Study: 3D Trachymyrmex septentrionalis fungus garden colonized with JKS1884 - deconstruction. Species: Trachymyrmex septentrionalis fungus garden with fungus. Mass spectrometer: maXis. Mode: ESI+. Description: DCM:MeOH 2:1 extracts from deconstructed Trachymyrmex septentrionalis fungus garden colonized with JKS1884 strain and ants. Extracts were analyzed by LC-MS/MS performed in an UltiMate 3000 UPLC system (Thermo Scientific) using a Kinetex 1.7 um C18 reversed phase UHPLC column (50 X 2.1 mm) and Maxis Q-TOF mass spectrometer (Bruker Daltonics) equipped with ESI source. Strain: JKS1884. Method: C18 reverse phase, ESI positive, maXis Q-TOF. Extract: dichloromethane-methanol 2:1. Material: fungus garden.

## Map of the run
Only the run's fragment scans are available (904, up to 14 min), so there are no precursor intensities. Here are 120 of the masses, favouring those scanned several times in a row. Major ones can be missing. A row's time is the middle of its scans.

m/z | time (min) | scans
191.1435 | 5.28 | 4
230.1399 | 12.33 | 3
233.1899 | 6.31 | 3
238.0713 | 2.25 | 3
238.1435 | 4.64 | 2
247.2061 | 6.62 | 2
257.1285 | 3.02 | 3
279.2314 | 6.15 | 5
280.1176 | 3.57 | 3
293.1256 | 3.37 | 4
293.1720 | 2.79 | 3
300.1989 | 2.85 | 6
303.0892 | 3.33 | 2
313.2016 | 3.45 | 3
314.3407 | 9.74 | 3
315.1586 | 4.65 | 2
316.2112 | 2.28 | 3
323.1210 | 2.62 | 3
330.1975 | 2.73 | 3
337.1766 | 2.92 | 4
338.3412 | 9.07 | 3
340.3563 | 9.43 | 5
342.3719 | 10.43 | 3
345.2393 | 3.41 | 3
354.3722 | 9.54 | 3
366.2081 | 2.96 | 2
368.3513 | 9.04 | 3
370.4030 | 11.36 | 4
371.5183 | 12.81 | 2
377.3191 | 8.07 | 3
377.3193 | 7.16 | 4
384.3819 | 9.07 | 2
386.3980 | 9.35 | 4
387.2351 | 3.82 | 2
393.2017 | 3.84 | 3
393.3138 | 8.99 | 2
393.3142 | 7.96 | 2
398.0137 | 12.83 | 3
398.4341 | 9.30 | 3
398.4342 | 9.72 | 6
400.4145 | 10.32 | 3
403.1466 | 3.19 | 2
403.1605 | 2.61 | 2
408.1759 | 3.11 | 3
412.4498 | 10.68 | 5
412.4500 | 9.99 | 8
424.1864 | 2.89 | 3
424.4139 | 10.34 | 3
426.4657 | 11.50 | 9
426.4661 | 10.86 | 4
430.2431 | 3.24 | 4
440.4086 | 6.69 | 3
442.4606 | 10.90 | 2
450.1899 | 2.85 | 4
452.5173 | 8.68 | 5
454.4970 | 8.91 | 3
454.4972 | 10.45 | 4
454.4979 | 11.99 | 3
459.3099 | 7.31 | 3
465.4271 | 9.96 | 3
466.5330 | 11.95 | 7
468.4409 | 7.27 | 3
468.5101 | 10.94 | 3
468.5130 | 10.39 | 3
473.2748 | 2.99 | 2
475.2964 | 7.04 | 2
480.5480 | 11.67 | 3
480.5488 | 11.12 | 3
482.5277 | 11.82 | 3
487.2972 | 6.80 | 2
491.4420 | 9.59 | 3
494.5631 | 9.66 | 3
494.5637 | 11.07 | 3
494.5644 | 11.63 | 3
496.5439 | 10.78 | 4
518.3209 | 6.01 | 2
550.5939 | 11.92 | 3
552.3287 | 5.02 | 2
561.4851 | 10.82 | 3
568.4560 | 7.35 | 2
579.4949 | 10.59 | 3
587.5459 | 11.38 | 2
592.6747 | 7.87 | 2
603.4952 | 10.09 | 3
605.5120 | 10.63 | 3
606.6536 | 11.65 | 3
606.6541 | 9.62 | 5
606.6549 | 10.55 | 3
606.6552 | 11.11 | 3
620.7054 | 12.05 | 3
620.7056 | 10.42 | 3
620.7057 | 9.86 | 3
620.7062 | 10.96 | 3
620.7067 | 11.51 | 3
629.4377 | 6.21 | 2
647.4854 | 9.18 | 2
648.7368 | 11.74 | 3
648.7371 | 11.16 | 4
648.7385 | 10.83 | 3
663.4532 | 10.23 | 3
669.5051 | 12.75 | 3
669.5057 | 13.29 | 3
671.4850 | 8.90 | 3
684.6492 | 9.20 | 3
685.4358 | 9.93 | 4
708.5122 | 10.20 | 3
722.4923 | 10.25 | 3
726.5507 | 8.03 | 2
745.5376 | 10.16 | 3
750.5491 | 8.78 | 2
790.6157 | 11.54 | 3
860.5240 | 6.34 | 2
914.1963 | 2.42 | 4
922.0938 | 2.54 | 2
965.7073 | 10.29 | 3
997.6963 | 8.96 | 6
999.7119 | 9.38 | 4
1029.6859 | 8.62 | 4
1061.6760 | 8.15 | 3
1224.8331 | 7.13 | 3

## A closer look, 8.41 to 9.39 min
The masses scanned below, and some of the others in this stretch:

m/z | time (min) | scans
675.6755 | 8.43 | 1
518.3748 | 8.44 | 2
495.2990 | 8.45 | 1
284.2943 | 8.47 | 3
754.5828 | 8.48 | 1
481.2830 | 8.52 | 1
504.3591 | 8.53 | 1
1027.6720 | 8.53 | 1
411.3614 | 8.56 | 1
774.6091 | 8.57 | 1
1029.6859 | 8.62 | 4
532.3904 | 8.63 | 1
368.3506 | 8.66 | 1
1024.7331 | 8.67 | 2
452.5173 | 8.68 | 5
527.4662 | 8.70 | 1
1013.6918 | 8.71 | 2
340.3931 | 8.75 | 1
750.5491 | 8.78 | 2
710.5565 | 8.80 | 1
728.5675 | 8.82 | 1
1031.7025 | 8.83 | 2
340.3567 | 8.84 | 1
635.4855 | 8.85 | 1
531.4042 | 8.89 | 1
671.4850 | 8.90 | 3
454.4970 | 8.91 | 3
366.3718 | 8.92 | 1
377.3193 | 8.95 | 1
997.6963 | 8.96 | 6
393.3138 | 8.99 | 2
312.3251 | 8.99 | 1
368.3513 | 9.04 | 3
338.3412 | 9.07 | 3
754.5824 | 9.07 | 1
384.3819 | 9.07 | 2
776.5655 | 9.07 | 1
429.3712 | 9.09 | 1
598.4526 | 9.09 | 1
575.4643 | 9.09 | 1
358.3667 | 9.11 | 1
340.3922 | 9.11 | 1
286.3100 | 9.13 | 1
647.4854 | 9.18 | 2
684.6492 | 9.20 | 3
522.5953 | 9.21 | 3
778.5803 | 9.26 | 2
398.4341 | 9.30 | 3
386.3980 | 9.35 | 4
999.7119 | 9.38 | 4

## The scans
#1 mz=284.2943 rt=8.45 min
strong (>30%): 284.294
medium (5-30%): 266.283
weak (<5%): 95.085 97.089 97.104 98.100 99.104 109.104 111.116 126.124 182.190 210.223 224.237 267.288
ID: C18H38NO+; most likely C18H37NO as [M+H]+. No structure assigned.
Fragment ions: 284.294 C18H38NO+ (precursor); 266.283 C18H36N+ loss of H2O; 224.237 C15H30N+ loss of C3H8O; 210.223 C14H28N+ loss of C4H10O; 182.190 C12H24N+ loss of C6H14O; 95.085 C7H11+
Chance of each structure for C18H37NO [M+H]+: N-octadecylidenehydroxylamine, CCCCCCCCCCCCCCCCCC=NO: 0.32; N-octadecan-2-ylidenehydroxylamine, CCCCCCCCCCCCCCCCC(C)=NO: 0.13; not listed: 0.55

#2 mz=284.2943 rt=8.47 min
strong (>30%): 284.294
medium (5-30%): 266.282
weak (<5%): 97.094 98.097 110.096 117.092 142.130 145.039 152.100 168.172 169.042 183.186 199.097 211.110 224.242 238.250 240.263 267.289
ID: Best ion formula, uncertain: C18H38NO+.

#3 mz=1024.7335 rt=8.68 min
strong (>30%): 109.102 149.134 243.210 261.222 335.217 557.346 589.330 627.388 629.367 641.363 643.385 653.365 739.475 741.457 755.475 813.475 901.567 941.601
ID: By mass alone: 109.102 C8H13+.

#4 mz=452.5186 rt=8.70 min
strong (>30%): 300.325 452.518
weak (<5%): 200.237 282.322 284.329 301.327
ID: Best ion formula, uncertain: C31H66N+.

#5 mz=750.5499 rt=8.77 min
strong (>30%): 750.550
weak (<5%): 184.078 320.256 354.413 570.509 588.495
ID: Likely the lipid HexCer 35:2;O3 (C41H77NO9, [M+Na]+). Another ion of the same compound would help confirm this.
Fragment ions: 750.550 C41H77NNaO9+ (precursor); 588.495 C35H67NNaO4+ loss of C6H10O5; 570.509 C34H68NO5+ loss of C7H9NaO4; 320.256 C18H35NNaO2+

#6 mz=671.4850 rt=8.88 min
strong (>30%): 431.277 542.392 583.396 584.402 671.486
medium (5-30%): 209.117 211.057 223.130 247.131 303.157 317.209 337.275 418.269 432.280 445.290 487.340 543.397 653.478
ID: Formula candidates: C36H67N2O9+, score 0.54. The first would be C36H66N2O9 as [M+H]+. Assuming C36H67N2O9+: fragment formulas: 653.478 C36H65N2O8+, 583.396 C31H55N2O8+, 487.340 C25H47N2O7+, 445.290 C22H41N2O7+, 431.277 C21H39N2O7+, 337.275 C21H37O3+, 317.209 C15H29N2O5+, 303.157 C13H23N2O6+, 223.130 C8H19N2O5+, 211.057 C5H11N2O7+, 209.117 C12H17O3+. Precursor loses H2O to 653.478.

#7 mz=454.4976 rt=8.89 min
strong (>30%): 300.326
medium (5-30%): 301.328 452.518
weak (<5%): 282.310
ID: Best ion formula, uncertain: C30H64NO+.
Fragment ions: 300.326 C19H42NO+ loss of C11H22

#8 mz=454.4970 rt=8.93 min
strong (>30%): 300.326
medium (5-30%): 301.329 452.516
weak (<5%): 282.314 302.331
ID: Best ion formula, uncertain: C30H64NO+.
Fragment ions: 300.326 C19H42NO+ loss of C11H22

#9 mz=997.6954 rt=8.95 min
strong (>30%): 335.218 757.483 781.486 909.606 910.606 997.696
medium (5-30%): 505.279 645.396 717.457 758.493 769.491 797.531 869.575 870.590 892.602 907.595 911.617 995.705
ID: Unknown.

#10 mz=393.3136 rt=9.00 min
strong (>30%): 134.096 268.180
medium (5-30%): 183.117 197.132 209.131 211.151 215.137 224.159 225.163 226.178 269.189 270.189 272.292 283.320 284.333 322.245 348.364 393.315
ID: By mass alone: 134.096 C9H12N+.

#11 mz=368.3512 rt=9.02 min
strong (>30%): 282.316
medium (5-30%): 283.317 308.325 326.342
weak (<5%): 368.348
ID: Composition C23H46NO2+; not identified further.
Fragment ions: 326.342 C21H44NO+ loss of C2H2O; 282.316 C19H40N+ loss of C4H6O2

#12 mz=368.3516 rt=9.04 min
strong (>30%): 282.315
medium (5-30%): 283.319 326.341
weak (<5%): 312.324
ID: Composition C23H46NO2+; not identified further.
Fragment ions: 326.341 C21H44NO+ loss of C2H2O; 282.315 C19H40N+ loss of C4H6O2

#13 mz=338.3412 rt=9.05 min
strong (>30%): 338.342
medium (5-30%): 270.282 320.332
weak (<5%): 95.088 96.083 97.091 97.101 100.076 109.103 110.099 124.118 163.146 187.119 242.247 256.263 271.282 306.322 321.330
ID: Best ion formula, uncertain: C22H44NO+. This scan alone may not settle the call.

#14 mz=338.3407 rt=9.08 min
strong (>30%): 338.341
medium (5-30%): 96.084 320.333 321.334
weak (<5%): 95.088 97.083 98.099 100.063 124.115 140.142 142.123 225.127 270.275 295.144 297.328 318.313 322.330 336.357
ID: Best ion formula, uncertain: C22H44NO+.

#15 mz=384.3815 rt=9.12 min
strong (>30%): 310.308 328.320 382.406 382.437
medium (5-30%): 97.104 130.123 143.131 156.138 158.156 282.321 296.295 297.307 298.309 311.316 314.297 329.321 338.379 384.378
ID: Best ion formula, uncertain: C24H50NO2+. This scan alone may not settle the call.

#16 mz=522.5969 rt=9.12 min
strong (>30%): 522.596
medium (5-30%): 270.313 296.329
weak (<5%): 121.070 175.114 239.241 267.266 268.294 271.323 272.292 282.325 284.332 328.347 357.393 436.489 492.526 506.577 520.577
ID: Best ion formula, uncertain: C36H76N+.

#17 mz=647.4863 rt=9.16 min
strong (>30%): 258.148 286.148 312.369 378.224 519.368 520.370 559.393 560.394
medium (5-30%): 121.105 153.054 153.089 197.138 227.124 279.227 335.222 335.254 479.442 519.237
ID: Unknown.

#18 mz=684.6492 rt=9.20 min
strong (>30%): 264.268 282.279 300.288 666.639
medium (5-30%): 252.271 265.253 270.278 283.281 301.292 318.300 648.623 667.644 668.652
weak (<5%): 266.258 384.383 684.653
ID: A weak lead: Cer 42:0;O4, C42H85NO5, [M+H]+.
Fragment ions: 684.653 C42H86NO5+ (precursor); 666.639 C42H84NO4+ loss of H2O; 384.383 C24H50NO2+; 318.300 C18H40NO3+; 282.279 C18H36NO+; 270.278 C17H36NO+; 265.253 C18H33O+; 264.268 C18H34N+

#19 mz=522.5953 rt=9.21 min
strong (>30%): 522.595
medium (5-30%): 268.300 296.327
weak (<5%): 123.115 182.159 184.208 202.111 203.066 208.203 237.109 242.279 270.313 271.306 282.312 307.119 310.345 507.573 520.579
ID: Best ion formula, uncertain: C36H76N+.

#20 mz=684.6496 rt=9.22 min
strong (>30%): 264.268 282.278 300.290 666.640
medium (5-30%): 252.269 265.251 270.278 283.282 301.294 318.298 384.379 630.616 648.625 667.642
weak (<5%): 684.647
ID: A weak lead: Cer 42:0;O4, C42H85NO5, [M+H]+.
Fragment ions: 684.647 C42H86NO5+ (precursor); 666.640 C42H84NO4+ loss of H2O; 630.616 C42H80NO2+ loss of 3 H2O; 300.290 C18H38NO2+; 282.278 C18H36NO+; 270.278 C17H36NO+; 264.268 C18H34N+; 252.269 C17H34N+

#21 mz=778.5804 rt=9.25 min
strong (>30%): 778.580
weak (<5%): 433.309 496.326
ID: Composition C43H81NNaO9+; not identified further. Another ion of the same compound would help confirm this.

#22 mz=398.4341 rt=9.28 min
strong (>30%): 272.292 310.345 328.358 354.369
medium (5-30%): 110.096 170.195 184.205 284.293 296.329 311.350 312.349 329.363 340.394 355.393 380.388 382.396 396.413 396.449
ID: By mass alone: 110.096 C7H12N+.

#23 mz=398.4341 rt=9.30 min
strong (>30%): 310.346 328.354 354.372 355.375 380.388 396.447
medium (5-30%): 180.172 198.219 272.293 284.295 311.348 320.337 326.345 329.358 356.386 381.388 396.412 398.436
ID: No confident match or formula.

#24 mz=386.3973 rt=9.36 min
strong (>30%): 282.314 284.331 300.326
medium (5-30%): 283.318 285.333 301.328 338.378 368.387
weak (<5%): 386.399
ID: C24H52NO2+; most likely C24H51NO2 as [M+H]+. No structure assigned.
Fragment ions: 386.399 C24H52NO2+ (precursor); 368.387 C24H50NO+ loss of H2O; 338.378 C23H48N+ loss of CH4O2; 300.326 C19H42NO+ loss of C5H10O; 284.331 C19H42N+ loss of C5H10O2

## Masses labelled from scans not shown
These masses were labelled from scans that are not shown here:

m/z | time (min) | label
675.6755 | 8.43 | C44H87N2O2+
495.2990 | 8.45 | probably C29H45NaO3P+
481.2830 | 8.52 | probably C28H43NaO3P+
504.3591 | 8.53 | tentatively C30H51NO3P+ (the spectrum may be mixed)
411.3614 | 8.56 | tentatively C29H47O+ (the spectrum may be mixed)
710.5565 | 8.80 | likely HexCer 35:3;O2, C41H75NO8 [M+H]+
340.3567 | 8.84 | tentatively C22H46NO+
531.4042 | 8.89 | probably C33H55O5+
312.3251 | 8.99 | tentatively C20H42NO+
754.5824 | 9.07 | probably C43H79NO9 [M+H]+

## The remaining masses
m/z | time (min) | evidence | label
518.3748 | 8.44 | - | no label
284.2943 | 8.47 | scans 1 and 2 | probably C18H37NO [M+H]+
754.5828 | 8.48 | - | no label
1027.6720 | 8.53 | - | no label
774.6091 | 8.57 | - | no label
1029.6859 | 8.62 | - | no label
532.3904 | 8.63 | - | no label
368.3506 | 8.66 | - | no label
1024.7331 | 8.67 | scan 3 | no label
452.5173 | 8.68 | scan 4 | tentatively C31H66N+
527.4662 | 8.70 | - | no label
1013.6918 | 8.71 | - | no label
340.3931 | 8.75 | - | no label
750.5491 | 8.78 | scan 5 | likely HexCer 35:2;O3, C41H77NO9 [M+Na]+
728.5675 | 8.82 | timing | probably [M+H]+ of the molecule that gives 750.5491 (likely HexCer 35:2;O3)
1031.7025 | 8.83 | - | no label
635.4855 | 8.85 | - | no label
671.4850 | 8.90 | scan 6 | no label
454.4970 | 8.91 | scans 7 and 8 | tentatively C30H64NO+
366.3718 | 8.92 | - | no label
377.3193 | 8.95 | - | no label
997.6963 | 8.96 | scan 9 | no label
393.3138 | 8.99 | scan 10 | no label
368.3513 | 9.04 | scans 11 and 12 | C23H46NO2+
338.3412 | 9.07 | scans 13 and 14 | tentatively C22H44NO+
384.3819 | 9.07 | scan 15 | tentatively C24H50NO2+
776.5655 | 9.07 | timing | probably [M+Na]+ of the molecule that gives 754.5824 (C43H79NO9)
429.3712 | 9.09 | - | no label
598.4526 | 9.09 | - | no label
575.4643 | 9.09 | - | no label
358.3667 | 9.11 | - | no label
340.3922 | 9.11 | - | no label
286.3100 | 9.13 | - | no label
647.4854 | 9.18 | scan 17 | no label
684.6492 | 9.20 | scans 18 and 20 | tentatively Cer 42:0;O4, C42H85NO5 [M+H]+
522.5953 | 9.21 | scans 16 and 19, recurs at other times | tentatively C36H76N+ (perhaps background, or a peak's tail)
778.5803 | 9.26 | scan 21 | probably C43H81NNaO9+
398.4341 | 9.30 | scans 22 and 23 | no label
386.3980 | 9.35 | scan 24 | probably C24H51NO2 [M+H]+
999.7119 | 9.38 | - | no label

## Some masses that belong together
- At 8.78 min, 2 masses probably come from one molecule, likely HexCer 35:2;O3 (C41H77NO9): 750.5491 [M+Na]+ and 728.5675 [M+H]+.
- At 9.07 min, 2 masses probably come from one molecule, C43H79NO9: 754.5824 [M+H]+ and 776.5655 [M+Na]+.